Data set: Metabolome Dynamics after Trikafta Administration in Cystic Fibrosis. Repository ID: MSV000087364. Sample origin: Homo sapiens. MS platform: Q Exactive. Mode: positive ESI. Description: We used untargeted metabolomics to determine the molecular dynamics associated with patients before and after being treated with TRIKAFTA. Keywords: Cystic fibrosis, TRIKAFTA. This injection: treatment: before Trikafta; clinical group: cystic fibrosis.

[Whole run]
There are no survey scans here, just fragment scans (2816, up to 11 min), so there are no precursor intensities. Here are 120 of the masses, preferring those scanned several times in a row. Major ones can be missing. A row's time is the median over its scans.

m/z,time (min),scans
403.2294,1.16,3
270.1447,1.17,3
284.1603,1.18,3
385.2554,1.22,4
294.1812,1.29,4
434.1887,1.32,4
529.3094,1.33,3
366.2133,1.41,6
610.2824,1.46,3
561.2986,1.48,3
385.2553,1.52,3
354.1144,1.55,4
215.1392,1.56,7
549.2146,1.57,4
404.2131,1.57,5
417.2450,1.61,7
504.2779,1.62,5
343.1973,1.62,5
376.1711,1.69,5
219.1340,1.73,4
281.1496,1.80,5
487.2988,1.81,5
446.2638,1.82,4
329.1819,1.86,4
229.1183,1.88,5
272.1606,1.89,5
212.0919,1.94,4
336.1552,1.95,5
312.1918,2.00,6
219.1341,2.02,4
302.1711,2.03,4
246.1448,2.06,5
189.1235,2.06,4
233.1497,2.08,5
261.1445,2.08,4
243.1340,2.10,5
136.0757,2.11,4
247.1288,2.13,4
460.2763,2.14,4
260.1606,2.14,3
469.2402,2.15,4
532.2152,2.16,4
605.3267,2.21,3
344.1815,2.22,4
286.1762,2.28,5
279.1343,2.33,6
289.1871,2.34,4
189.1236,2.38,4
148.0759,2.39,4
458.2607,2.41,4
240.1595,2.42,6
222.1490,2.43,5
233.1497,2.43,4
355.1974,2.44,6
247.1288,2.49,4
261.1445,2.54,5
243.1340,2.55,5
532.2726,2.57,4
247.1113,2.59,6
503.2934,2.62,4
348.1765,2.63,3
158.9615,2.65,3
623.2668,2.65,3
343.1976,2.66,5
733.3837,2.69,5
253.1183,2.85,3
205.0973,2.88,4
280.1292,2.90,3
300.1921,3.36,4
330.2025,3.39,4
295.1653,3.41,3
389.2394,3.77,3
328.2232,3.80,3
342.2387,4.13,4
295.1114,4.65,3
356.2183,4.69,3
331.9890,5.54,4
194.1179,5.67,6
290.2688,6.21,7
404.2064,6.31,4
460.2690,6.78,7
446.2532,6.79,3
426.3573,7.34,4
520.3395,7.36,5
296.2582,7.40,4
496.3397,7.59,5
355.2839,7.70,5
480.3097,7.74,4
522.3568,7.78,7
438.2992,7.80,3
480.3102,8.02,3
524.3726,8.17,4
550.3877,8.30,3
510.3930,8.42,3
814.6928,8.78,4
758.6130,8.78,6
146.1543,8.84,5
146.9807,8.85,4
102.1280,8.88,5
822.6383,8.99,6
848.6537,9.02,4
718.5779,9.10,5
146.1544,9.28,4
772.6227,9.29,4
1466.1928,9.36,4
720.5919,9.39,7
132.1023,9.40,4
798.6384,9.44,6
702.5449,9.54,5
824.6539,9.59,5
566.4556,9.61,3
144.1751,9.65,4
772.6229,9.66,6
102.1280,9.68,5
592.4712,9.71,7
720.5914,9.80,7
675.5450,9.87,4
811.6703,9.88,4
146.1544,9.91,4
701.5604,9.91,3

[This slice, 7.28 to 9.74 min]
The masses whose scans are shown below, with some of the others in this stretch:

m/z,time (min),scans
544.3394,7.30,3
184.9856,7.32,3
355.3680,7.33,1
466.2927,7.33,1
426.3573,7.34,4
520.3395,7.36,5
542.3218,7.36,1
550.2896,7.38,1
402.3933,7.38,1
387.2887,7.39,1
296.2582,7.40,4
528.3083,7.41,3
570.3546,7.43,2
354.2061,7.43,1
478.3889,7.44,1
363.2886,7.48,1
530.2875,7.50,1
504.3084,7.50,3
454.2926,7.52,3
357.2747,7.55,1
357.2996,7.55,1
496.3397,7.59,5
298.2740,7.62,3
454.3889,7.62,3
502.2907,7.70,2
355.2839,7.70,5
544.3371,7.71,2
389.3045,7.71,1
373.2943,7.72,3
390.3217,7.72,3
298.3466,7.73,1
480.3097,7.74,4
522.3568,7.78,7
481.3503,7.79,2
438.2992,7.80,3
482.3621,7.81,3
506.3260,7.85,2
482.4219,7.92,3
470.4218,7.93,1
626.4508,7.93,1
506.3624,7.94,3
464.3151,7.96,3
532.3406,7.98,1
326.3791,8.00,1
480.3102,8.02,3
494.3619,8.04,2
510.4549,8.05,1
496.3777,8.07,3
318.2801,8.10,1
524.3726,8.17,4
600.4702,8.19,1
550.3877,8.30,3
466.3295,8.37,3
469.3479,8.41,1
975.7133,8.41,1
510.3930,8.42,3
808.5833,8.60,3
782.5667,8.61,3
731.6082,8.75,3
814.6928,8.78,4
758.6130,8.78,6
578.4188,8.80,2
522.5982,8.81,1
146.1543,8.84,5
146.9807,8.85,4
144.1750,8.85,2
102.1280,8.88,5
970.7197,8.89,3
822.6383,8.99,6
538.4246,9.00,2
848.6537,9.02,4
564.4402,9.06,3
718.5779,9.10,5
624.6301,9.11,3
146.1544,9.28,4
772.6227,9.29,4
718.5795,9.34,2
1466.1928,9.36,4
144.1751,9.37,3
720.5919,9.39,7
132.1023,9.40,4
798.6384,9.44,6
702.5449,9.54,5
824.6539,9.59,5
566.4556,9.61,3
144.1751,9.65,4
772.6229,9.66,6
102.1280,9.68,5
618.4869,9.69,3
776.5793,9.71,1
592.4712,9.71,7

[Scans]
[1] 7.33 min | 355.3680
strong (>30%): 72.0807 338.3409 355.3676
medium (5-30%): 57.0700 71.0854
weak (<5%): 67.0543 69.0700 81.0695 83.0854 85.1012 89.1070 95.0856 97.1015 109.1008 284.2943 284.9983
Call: C22H47N2O+; most likely C22H46N2O as [M+H]+. No structure assigned. Estimated probability 0.99.
Peak assignments: 355.3676 = C22H47N2O+ (precursor) | 338.3409 = C22H44NO+ | 95.0856 = C7H11+ | 83.0854 = C6H11+ | 72.0807 = C4H10N+ | 71.0854 = C5H11+ | 57.0700 = C4H9+

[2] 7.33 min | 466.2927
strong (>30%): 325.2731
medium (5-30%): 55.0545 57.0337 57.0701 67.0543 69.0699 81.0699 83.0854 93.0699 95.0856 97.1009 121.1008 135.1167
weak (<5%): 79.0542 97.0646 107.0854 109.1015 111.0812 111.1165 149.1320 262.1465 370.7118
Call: Level 3: LPE 17:1 | C22H44NO7P | [M+H]+.
Peak assignments: 325.2731 = C20H37O3+ | 135.1167 = C10H15+ | 121.1008 = C9H13+ | 109.1015 = C8H13+ | 97.1009 = C7H13+ | 95.0856 = C7H11+ | 93.0699 = C7H9+ | 83.0854 = C6H11+ | 81.0699 = C6H9+ | 69.0699 = C5H9+ | 67.0543 = C5H7+ | 57.0701 = C4H9+ | 57.0337 = C3H5O+ | 55.0545 = C4H7+

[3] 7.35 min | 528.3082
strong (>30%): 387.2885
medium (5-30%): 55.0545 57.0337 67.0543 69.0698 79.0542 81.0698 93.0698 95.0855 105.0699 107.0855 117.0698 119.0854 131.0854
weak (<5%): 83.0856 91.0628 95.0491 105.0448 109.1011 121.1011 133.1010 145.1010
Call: LPE 22:5, C27H46NO7P, [M+H]+; lysophosphatidylethanolamine by its class-specific fragments. Double-bond position and branching are not determined.
Peak assignments: 387.2885 = C25H39O3+ | 133.1010 = C10H13+ | 131.0854 = C10H11+ | 119.0854 = C9H11+ | 117.0698 = C9H9+ | 107.0855 = C8H11+ | 105.0699 = C8H9+ | 95.0855 = C7H11+ | 93.0698 = C7H9+ | 81.0698 = C6H9+ | 79.0542 = C6H7+ | 69.0698 = C5H9+ | 67.0543 = C5H7+ | 57.0337 = C3H5O+ | 55.0545 = C4H7+

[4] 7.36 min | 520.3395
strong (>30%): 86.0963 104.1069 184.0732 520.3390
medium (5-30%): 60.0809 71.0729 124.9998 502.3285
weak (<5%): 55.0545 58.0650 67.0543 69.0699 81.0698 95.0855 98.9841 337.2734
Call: Level 3: LPC 18:2 | C26H50NO7P | [M+H]+.
Peak assignments: 520.3390 = C26H51NO7P+ (precursor) | 502.3285 = C26H49NO6P+ | 184.0732 = C5H15NO4P+ | 124.9998 = C2H6O4P+ | 104.1069 = C5H14NO+ | 86.0963 = C5H12N+ | 60.0809 = C3H10N+

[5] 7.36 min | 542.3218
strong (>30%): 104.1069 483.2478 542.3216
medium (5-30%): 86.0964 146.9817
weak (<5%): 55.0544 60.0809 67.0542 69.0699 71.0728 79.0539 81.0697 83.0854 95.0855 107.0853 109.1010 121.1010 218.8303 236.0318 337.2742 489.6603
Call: Comes out with scan 4, and the two masses fit one molecule, C26H50NO7P, as [M+H]+ there and [M+Na]+ here. That would make the ion C26H50NNaO7P+.
Peak assignments: 542.3216 = C26H50NNaO7P+ (precursor) | 483.2478 = C23H41NaO7P+ | 146.9817 = C2H5NaO4P+ | 104.1069 = C5H14NO+ | 86.0964 = C5H12N+ | 81.0697 = C6H9+

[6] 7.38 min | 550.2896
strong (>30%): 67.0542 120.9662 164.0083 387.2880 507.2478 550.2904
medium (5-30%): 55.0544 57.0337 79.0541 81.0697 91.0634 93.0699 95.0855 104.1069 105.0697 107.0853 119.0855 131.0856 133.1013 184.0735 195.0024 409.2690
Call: Comes out with scan 3, and together they fit one molecule, C27H46NO7P, as [M+H]+ there and [M+Na]+ here. That would make the ion C27H46NNaO7P+.
Peak assignments: 550.2904 = C27H46NNaO7P+ (precursor) | 507.2478 = C25H41NaO7P+ | 409.2690 = C25H38NaO3+ | 195.0024 = C3H9NaO6P+ | 164.0083 = C2H8NNaO4P+ | 133.1013 = C10H13+ | 131.0856 = C10H11+ | 119.0855 = C9H11+ | 107.0853 = C8H11+ | 105.0697 = C8H9+ | 104.1069 = C5H14NO+ | 95.0855 = C7H11+ | 93.0699 = C7H9+ | 81.0697 = C6H9+ | 79.0541 = C6H7+ | 67.0542 = C5H7+ | 57.0337 = C3H5O+ | 55.0544 = C4H7+

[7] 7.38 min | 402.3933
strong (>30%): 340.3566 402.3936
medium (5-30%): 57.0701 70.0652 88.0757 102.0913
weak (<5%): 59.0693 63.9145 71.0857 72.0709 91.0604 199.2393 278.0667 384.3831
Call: [M+H]+ of C24H51NO3; a weak lead is 2-[2-(2-hydroxyethoxy)ethyl-octadecylamino]ethanol, CCCCCCCCCCCCCCCCCCN(CCO)CCOCCO or something close to it. Estimated probability 0.63.
Peak assignments: 402.3936 = C24H52NO3+ (precursor) | 384.3831 = C24H50NO2+ | 340.3566 = C22H46NO+ | 102.0913 = C5H12NO+ | 88.0757 = C4H10NO+ | 71.0857 = C5H11+ | 70.0652 = C4H8N+ | 57.0701 = C4H9+

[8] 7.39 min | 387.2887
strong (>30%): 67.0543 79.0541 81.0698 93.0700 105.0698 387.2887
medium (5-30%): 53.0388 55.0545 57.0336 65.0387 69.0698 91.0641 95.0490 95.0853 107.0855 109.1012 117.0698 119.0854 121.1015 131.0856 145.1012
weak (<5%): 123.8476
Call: Composition C25H39O3+; not identified further. Possibly formed in the source. Estimated probability 1.00.
Peak assignments: 387.2887 = C25H39O3+ (precursor) | 145.1012 = C11H13+ | 131.0856 = C10H11+ | 121.1015 = C9H13+ | 119.0854 = C9H11+ | 117.0698 = C9H9+ | 109.1012 = C8H13+ | 107.0855 = C8H11+ | 105.0698 = C8H9+ | 95.0853 = C7H11+ | 95.0490 = C6H7O+ | 93.0700 = C7H9+ | 81.0698 = C6H9+ | 79.0541 = C6H7+ | 69.0698 = C5H9+ | 67.0543 = C5H7+ | 65.0387 = C5H5+ | 57.0336 = C3H5O+ | 55.0545 = C4H7+ | 53.0388 = C4H5+

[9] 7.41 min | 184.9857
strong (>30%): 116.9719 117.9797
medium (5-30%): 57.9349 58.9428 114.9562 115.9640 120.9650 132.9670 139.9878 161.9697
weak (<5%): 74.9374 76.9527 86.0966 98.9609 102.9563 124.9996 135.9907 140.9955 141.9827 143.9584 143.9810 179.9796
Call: Reads as inorganic or metal-containing ion. Estimated probability 0.80.

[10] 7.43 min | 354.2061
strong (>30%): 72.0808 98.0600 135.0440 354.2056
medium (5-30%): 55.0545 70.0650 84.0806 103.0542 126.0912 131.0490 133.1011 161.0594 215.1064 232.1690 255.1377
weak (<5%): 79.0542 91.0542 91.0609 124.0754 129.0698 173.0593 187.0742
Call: Composition C22H28NO3+; not identified further. Estimated probability 1.00.
Peak assignments: 354.2056 = C22H28NO3+ (precursor) | 255.1377 = C17H19O2+ | 232.1690 = C15H22NO+ | 215.1064 = C14H15O2+ | 161.0594 = C10H9O2+ | 135.0440 = C8H7O2+ | 133.1011 = C10H13+ | 131.0490 = C9H7O+ | 126.0912 = C7H12NO+ | 103.0542 = C8H7+ | 98.0600 = C5H8NO+ | 91.0542 = C7H7+ | 84.0806 = C5H10N+ | 79.0542 = C6H7+ | 72.0808 = C4H10N+ | 70.0650 = C4H8N+ | 55.0545 = C4H7+

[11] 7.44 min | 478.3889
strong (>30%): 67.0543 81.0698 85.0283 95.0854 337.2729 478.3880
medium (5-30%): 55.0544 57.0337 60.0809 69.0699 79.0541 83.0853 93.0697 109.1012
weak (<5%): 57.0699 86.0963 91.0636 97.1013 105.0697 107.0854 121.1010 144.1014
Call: Composition C29H52NO4+; not identified further. Estimated probability 1.00. Likely class: Fatty Acyls.
Peak assignments: 478.3880 = C29H52NO4+ (precursor) | 337.2729 = C21H37O3+ | 121.1010 = C9H13+ | 109.1012 = C8H13+ | 107.0854 = C8H11+ | 95.0854 = C7H11+ | 93.0697 = C7H9+ | 86.0963 = C5H12N+ | 85.0283 = C4H5O2+ | 83.0853 = C6H11+ | 81.0698 = C6H9+ | 79.0541 = C6H7+ | 69.0699 = C5H9+ | 67.0543 = C5H7+ | 60.0809 = C3H10N+ | 57.0699 = C4H9+ | 57.0337 = C3H5O+ | 55.0544 = C4H7+

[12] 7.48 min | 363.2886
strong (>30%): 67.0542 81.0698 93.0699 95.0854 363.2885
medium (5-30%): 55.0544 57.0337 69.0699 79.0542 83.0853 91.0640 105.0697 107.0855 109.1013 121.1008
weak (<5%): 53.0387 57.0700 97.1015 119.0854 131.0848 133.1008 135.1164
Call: C23H39O3+; most likely C23H40O4 as [M+H-H2O]+. No structure assigned. Estimated probability 0.75.
Peak assignments: 363.2885 = C23H39O3+ (precursor) | 135.1164 = C10H15+ | 133.1008 = C10H13+ | 131.0848 = C10H11+ | 121.1008 = C9H13+ | 119.0854 = C9H11+ | 109.1013 = C8H13+ | 107.0855 = C8H11+ | 105.0697 = C8H9+ | 97.1015 = C7H13+ | 95.0854 = C7H11+ | 93.0699 = C7H9+ | 83.0853 = C6H11+ | 81.0698 = C6H9+ | 79.0542 = C6H7+ | 69.0699 = C5H9+ | 67.0542 = C5H7+ | 57.0700 = C4H9+ | 57.0337 = C3H5O+ | 55.0544 = C4H7+ | 53.0387 = C4H5+

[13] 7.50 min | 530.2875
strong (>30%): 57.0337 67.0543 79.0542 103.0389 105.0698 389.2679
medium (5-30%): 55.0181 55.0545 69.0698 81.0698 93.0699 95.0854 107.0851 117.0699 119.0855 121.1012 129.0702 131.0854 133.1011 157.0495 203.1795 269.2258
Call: Composition C26H45NO8P+; not identified further. Estimated probability 0.92.
Peak assignments: 389.2679 = C24H37O4+ | 269.2258 = C20H29+ | 203.1795 = C15H23+ | 157.0495 = C7H9O4+ | 133.1011 = C10H13+ | 131.0854 = C10H11+ | 129.0702 = C10H9+ | 121.1012 = C9H13+ | 119.0855 = C9H11+ | 117.0699 = C9H9+ | 107.0851 = C8H11+ | 105.0698 = C8H9+ | 103.0389 = C4H7O3+ | 95.0854 = C7H11+ | 93.0699 = C7H9+ | 81.0698 = C6H9+ | 79.0542 = C6H7+ | 69.0698 = C5H9+ | 67.0543 = C5H7+ | 57.0337 = C3H5O+ | 55.0545 = C4H7+ | 55.0181 = C3H3O+

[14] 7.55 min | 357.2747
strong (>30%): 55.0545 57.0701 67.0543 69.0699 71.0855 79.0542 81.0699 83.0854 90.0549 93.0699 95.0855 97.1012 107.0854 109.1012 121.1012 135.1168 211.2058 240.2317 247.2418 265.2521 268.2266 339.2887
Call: Formula only (level 4): C19H36N2O4, [M+H]+.
Peak assignments: 268.2266 = C16H30NO2+ | 265.2521 = C18H33O+ | 247.2418 = C18H31+ | 240.2317 = C15H30NO+ | 211.2058 = C14H27O+ | 135.1168 = C10H15+ | 121.1012 = C9H13+ | 109.1012 = C8H13+ | 107.0854 = C8H11+ | 97.1012 = C7H13+ | 95.0855 = C7H11+ | 93.0699 = C7H9+ | 90.0549 = C3H8NO2+ | 83.0854 = C6H11+ | 81.0699 = C6H9+ | 79.0542 = C6H7+ | 71.0855 = C5H11+ | 69.0699 = C5H9+ | 67.0543 = C5H7+ | 57.0701 = C4H9+ | 55.0545 = C4H7+

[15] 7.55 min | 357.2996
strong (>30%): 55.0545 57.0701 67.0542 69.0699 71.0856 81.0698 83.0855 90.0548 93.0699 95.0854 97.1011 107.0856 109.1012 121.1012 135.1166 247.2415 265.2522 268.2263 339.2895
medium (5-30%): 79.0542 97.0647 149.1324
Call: [M+H]+ of MG 18:1, C21H40O4. Estimated probability 0.95.
Peak assignments: 339.2895 = C21H39O3+ | 265.2522 = C18H33O+ | 247.2415 = C18H31+ | 149.1324 = C11H17+ | 135.1166 = C10H15+ | 121.1012 = C9H13+ | 109.1012 = C8H13+ | 107.0856 = C8H11+ | 97.1011 = C7H13+ | 97.0647 = C6H9O+ | 95.0854 = C7H11+ | 93.0699 = C7H9+ | 83.0855 = C6H11+ | 81.0698 = C6H9+ | 79.0542 = C6H7+ | 71.0856 = C5H11+ | 69.0699 = C5H9+ | 67.0542 = C5H7+ | 57.0701 = C4H9+ | 55.0545 = C4H7+

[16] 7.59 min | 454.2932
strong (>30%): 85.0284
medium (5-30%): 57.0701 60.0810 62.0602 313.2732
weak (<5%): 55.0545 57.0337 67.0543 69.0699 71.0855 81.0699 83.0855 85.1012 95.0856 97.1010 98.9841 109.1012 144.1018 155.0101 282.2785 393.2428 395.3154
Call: [M+H]+ of LPE 16:0, C21H44NO7P. Estimated probability 0.91.
Peak assignments: 313.2732 = C19H37O3+ | 85.0284 = C4H5O2+ | 71.0855 = C5H11+ | 62.0602 = C2H8NO+ | 60.0810 = C3H10N+ | 57.0701 = C4H9+ | 57.0337 = C3H5O+

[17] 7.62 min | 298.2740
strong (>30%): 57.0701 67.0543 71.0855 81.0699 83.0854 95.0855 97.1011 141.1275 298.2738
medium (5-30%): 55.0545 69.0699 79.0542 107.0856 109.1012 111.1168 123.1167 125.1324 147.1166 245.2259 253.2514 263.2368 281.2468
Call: Composition C18H36NO2+; not identified further. Estimated probability 1.00. Likely class: Fatty Acyls.
Peak assignments: 298.2738 = C18H36NO2+ (precursor) | 281.2468 = C18H33O2+ | 263.2368 = C18H31O+ | 253.2514 = C17H33O+ | 245.2259 = C18H29+ | 147.1166 = C11H15+ | 141.1275 = C9H17O+ | 125.1324 = C9H17+ | 123.1167 = C9H15+ | 111.1168 = C8H15+ | 109.1012 = C8H13+ | 107.0856 = C8H11+ | 97.1011 = C7H13+ | 95.0855 = C7H11+ | 83.0854 = C6H11+ | 81.0699 = C6H9+ | 79.0542 = C6H7+ | 71.0855 = C5H11+ | 69.0699 = C5H9+ | 67.0543 = C5H7+ | 57.0701 = C4H9+ | 55.0545 = C4H7+

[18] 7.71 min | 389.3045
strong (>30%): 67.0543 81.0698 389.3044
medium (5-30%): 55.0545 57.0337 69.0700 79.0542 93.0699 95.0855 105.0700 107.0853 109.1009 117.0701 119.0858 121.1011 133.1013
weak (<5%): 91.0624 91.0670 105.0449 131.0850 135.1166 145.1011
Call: Composition C25H41O3+; not identified further. Possibly formed in the source. Estimated probability 1.00.
Peak assignments: 389.3044 = C25H41O3+ (precursor) | 145.1011 = C11H13+ | 135.1166 = C10H15+ | 133.1013 = C10H13+ | 131.0850 = C10H11+ | 121.1011 = C9H13+ | 119.0858 = C9H11+ | 117.0701 = C9H9+ | 109.1009 = C8H13+ | 107.0853 = C8H11+ | 105.0700 = C8H9+ | 95.0855 = C7H11+ | 93.0699 = C7H9+ | 81.0698 = C6H9+ | 79.0542 = C6H7+ | 69.0700 = C5H9+ | 67.0543 = C5H7+ | 57.0337 = C3H5O+ | 55.0545 = C4H7+

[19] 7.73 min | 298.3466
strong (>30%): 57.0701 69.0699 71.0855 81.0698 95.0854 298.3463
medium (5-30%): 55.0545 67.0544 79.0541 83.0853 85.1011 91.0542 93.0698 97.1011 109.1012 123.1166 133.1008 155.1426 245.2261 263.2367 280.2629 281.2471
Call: Formula candidates: C20H44N+, score 0.58. The first would be C20H43N as [M+H]+. If C20H44N+: fragment formulas: 97.1011 C7H13+, 85.1011 C6H13+, 83.0853 C6H11+, 71.0855 C5H11+, 69.0699 C5H9+, 57.0701 C4H9+, 55.0545 C4H7+.

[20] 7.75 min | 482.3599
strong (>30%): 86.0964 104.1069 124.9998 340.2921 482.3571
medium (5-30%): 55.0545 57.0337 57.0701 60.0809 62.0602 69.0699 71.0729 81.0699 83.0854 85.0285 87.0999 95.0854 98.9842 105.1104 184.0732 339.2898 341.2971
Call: Composition C24H53NO6P+; not identified further. Estimated probability 1.00. Likely class: Glycerophospholipids.
Peak assignments: 482.3571 = C24H53NO6P+ (precursor) | 339.2898 = C21H39O3+ | 184.0732 = C5H15NO4P+ | 124.9998 = C2H6O4P+ | 104.1069 = C5H14NO+ | 98.9842 = H4O4P+ | 95.0854 = C7H11+ | 86.0964 = C5H12N+ | 85.0285 = C4H5O2+ | 83.0854 = C6H11+ | 81.0699 = C6H9+ | 69.0699 = C5H9+ | 62.0602 = C2H8NO+ | 60.0809 = C3H10N+ | 57.0701 = C4H9+ | 57.0337 = C3H5O+ | 55.0545 = C4H7+

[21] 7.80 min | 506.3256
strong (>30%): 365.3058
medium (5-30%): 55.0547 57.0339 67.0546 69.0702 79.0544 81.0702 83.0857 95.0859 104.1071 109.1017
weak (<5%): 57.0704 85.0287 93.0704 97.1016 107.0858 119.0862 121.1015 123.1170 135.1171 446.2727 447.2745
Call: lysophosphatidylethanolamine; LPE 20:2; C25H48NO7P; [M+H]+.
Peak assignments: 365.3058 = C23H41O3+ | 109.1017 = C8H13+ | 97.1016 = C7H13+ | 95.0859 = C7H11+ | 93.0704 = C7H9+ | 83.0857 = C6H11+ | 81.0702 = C6H9+ | 79.0544 = C6H7+ | 69.0702 = C5H9+ | 67.0546 = C5H7+ | 57.0339 = C3H5O+ | 55.0547 = C4H7+

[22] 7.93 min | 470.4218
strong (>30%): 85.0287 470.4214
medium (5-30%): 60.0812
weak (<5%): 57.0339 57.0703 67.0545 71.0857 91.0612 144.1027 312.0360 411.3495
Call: Fragments are those of a acylcarnitine. Mass fits CAR 21:0, C28H55NO4, as [M+H]+.
Peak assignments: 470.4214 = C28H56NO4+ (precursor) | 85.0287 = C4H5O2+ | 60.0812 = C3H10N+

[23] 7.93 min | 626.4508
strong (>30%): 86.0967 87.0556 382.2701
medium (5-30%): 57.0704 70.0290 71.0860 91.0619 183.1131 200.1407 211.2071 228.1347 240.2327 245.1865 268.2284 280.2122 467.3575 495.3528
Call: By mass alone: 87.0556 C3H7N2O+, 86.0967 C5H12N+, 71.0860 C5H11+, 70.0290 C3H4NO+, 57.0704 C4H9+. Commonly read as 86.0967 (leucine or isoleucine immonium), though other structures fit.

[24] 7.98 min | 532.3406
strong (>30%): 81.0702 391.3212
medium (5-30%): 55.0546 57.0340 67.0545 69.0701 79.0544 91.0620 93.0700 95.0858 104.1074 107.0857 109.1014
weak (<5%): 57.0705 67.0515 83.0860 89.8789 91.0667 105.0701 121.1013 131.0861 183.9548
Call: [M+H]+ of LPE 22:3, C27H50NO7P (rule-based lipid annotation).
Peak assignments: 391.3212 = C25H43O3+ | 121.1013 = C9H13+ | 109.1014 = C8H13+ | 107.0857 = C8H11+ | 105.0701 = C8H9+ | 95.0858 = C7H11+ | 93.0700 = C7H9+ | 83.0860 = C6H11+ | 81.0702 = C6H9+ | 79.0544 = C6H7+ | 69.0701 = C5H9+ | 67.0545 = C5H7+ | 57.0340 = C3H5O+ | 55.0546 = C4H7+

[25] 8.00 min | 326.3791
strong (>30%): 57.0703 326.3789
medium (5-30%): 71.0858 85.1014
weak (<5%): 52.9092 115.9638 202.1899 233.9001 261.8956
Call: Composition C22H48N+; not identified further. Estimated probability 0.99. Likely class: Organonitrogen compounds.
Peak assignments: 326.3789 = C22H48N+ (precursor) | 85.1014 = C6H13+ | 71.0858 = C5H11+ | 57.0703 = C4H9+

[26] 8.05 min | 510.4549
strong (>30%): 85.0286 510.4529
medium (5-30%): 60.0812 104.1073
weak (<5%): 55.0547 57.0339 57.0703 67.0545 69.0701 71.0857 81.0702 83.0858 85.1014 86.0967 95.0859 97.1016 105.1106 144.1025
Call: Composition C31H60NO4+; not identified further. Estimated probability 0.98.
Peak assignments: 510.4529 = C31H60NO4+ (precursor) | 104.1073 = C5H14NO+ | 85.0286 = C4H5O2+ | 60.0812 = C3H10N+

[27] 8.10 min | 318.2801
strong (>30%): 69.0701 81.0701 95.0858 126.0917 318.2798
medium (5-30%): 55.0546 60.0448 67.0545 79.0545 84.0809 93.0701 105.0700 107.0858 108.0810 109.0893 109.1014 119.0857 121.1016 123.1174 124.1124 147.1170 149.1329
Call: Composition C21H36NO+; not identified further. Estimated probability 0.97.
Peak assignments: 318.2798 = C21H36NO+ (precursor) | 149.1329 = C11H17+ | 147.1170 = C11H15+ | 126.0917 = C7H12NO+ | 124.1124 = C8H14N+ | 123.1174 = C9H15+ | 121.1016 = C9H13+ | 119.0857 = C9H11+ | 109.1014 = C8H13+ | 108.0810 = C7H10N+ | 107.0858 = C8H11+ | 105.0700 = C8H9+ | 95.0858 = C7H11+ | 93.0701 = C7H9+ | 84.0809 = C5H10N+ | 81.0701 = C6H9+ | 79.0545 = C6H7+ | 69.0701 = C5H9+ | 67.0545 = C5H7+ | 60.0448 = C2H6NO+ | 55.0546 = C4H7+

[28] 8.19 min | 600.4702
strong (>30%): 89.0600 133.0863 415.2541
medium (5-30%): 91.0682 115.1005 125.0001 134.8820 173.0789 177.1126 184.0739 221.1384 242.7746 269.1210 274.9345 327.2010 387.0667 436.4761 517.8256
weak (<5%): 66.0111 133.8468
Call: Likely Polidocanol, CCCCCCCCCCCCOCCOCCOCCOCCOCCOCCOCCOCCOCCO or a close isomer (C30H62O10, [M+NH4]+). Estimated probability 0.82.
Peak assignments: 415.2541 = C18H39O10+ | 327.2010 = C14H31O8+ | 221.1384 = C10H21O5+ | 177.1126 = C8H17O4+ | 133.0863 = C6H13O3+ | 89.0600 = C4H9O2+

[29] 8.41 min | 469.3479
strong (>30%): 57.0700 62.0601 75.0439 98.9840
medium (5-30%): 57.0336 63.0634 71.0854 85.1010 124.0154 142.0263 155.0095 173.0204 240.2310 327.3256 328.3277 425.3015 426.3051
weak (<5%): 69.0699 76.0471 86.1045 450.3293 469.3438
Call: A weak lead: LPE O-18:0, C23H50NO6P, [M+H]+. The selected precursor is its M+1 isotope peak. Estimated probability 0.61.

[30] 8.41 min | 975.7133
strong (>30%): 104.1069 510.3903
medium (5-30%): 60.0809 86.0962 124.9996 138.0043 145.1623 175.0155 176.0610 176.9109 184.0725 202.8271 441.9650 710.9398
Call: By mass alone: 104.1069 C5H14NO+, 86.0962 C5H12N+, 60.0809 C3H10N+. Commonly read as 104.1069 (choline), though other structures fit.

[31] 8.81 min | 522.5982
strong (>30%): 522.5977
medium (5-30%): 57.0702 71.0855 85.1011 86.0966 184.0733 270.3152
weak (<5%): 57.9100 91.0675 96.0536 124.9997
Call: By mass alone: 86.0966 C5H12N+, 85.1011 C6H13+, 71.0855 C5H11+, 57.0702 C4H9+.

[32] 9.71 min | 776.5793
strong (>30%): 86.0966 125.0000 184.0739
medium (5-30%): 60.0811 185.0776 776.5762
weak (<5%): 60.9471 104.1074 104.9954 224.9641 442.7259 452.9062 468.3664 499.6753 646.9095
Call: C42H83NO9P+; most likely C42H82NO9P as [M+H]+. No structure assigned. Estimated probability 0.84.
Peak assignments: 776.5762 = C42H83NO9P+ (precursor) | 468.3664 = C27H50NO5+ | 184.0739 = C5H15NO4P+ | 125.0000 = C2H6O4P+ | 104.1074 = C5H14NO+ | 86.0966 = C5H12N+ | 60.0811 = C3H10N+

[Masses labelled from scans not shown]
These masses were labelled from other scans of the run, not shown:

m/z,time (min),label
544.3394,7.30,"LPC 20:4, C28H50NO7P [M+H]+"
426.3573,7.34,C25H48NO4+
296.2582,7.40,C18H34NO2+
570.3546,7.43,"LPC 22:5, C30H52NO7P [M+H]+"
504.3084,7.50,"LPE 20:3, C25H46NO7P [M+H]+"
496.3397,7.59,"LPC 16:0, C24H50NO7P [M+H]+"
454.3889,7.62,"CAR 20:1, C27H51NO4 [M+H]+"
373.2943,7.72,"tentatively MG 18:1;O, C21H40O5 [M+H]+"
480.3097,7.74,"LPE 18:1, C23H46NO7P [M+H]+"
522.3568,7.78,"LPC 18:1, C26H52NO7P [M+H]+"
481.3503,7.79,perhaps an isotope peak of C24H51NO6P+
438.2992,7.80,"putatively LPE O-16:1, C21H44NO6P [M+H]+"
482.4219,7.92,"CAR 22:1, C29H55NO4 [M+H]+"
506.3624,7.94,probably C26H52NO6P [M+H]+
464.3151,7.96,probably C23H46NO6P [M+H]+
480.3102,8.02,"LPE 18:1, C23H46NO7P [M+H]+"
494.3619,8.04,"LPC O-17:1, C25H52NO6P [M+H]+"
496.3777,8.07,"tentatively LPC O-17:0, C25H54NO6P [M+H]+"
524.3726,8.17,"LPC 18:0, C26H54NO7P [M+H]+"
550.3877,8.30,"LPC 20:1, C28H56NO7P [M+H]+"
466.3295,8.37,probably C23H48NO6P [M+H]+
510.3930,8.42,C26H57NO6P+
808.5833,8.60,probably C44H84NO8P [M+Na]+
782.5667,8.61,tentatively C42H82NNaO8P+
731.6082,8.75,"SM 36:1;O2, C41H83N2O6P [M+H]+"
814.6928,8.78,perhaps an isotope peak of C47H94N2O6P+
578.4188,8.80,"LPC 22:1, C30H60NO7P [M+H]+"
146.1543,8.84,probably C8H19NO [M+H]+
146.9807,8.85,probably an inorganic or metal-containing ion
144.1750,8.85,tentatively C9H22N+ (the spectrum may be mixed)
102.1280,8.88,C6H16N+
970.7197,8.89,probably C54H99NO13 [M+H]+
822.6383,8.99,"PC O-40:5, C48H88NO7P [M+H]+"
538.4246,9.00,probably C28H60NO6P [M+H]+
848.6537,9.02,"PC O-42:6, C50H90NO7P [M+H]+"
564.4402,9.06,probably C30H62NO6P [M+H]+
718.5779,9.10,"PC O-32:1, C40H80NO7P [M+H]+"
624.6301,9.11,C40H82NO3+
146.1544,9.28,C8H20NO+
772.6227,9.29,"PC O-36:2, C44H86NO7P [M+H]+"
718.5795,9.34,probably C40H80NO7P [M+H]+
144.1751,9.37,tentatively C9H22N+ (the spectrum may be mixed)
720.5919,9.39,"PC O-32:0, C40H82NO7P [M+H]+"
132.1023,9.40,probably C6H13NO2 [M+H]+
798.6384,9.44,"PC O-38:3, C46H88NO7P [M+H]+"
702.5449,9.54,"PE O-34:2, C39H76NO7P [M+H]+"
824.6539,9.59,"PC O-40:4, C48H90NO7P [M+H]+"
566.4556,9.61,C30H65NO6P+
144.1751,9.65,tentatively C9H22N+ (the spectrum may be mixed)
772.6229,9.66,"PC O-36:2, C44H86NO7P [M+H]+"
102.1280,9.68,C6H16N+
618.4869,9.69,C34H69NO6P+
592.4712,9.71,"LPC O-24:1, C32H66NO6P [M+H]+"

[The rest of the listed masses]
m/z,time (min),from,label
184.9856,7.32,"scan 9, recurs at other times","probably an inorganic or metal-containing ion (perhaps background, or a peak's tail)"
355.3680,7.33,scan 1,probably C22H46N2O [M+H]+
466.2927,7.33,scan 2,"LPE 17:1, C22H44NO7P [M+H]+"
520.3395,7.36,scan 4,"LPC 18:2, C26H50NO7P [M+H]+"
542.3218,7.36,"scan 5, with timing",probably [M+Na]+ of the molecule that gives 520.3395 (LPC 18:2)
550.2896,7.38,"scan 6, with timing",probably [M+Na]+ of the molecule that gives 528.3083 (LPE 22:5)
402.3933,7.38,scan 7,"tentatively 2-[2-(2-hydroxyethoxy)ethyl-octadecylamino]ethanol or an isomer, C24H51NO3 [M+H]+, usually a lab contaminant"
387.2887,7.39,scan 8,C25H39O3+
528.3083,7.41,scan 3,"LPE 22:5, C27H46NO7P [M+H]+"
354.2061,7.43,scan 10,C22H28NO3+
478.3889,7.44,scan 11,C29H52NO4+
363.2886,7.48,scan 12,probably C23H40O4 [M+H-H2O]+
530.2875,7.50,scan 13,C26H45NO8P+
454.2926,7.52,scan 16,"LPE 16:0, C21H44NO7P [M+H]+"
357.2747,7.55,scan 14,probably C19H36N2O4 [M+H]+
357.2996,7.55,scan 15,"MG 18:1, C21H40O4 [M+H]+"
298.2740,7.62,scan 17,C18H36NO2+
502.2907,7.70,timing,probably [M+Na]+ of the molecule that gives 480.3097 (LPE 18:1)
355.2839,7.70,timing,probably [M+H-H2O]+ of the molecule that gives 373.2943 (tentatively MG 18:1;O)
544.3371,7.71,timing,probably [M+Na]+ of the molecule that gives 522.3568 (LPC 18:1)
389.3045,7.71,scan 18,C25H41O3+
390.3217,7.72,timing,probably [M+NH4]+ of the molecule that gives 373.2943 (tentatively MG 18:1;O)
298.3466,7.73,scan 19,unknown
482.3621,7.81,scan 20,C24H53NO6P+
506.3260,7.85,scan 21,"LPE 20:2, C25H48NO7P [M+H]+"
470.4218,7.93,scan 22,"CAR 21:0, C28H55NO4 [M+H]+"
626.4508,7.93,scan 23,unknown
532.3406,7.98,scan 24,"LPE 22:3, C27H50NO7P [M+H]+"
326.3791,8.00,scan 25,C22H48N+
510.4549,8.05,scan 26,C31H60NO4+
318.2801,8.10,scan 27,C21H36NO+
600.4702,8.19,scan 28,"likely Polidocanol or an isomer, C30H62O10 [M+NH4]+, usually a lab contaminant"
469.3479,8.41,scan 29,perhaps an isotope peak of C23H51NO6P+
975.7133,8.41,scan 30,unknown
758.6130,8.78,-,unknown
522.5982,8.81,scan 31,unknown
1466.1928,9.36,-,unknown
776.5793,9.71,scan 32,probably C42H82NO9P [M+H]+

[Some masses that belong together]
- At 7.36 min, 2 masses probably come from one molecule, LPC 18:2 (C26H50NO7P): 520.3395 [M+H]+ and 542.3218 [M+Na]+.
- At 7.41 min, 2 masses probably come from one molecule, LPE 22:5 (C27H46NO7P): 528.3083 [M+H]+ and 550.2896 [M+Na]+.
- At 7.72 min, 3 masses probably come from one molecule, tentatively MG 18:1;O (C21H40O5): 373.2943 [M+H]+, 390.3217 [M+NH4]+ and 355.2839 [M+H-H2O]+.
- At 7.74 min, 2 masses probably come from one molecule, LPE 18:1 (C23H46NO7P): 480.3097 [M+H]+ and 502.2907 [M+Na]+.
- At 7.78 min, 2 masses probably come from one molecule, LPC 18:1 (C26H52NO7P): 522.3568 [M+H]+ and 544.3371 [M+Na]+.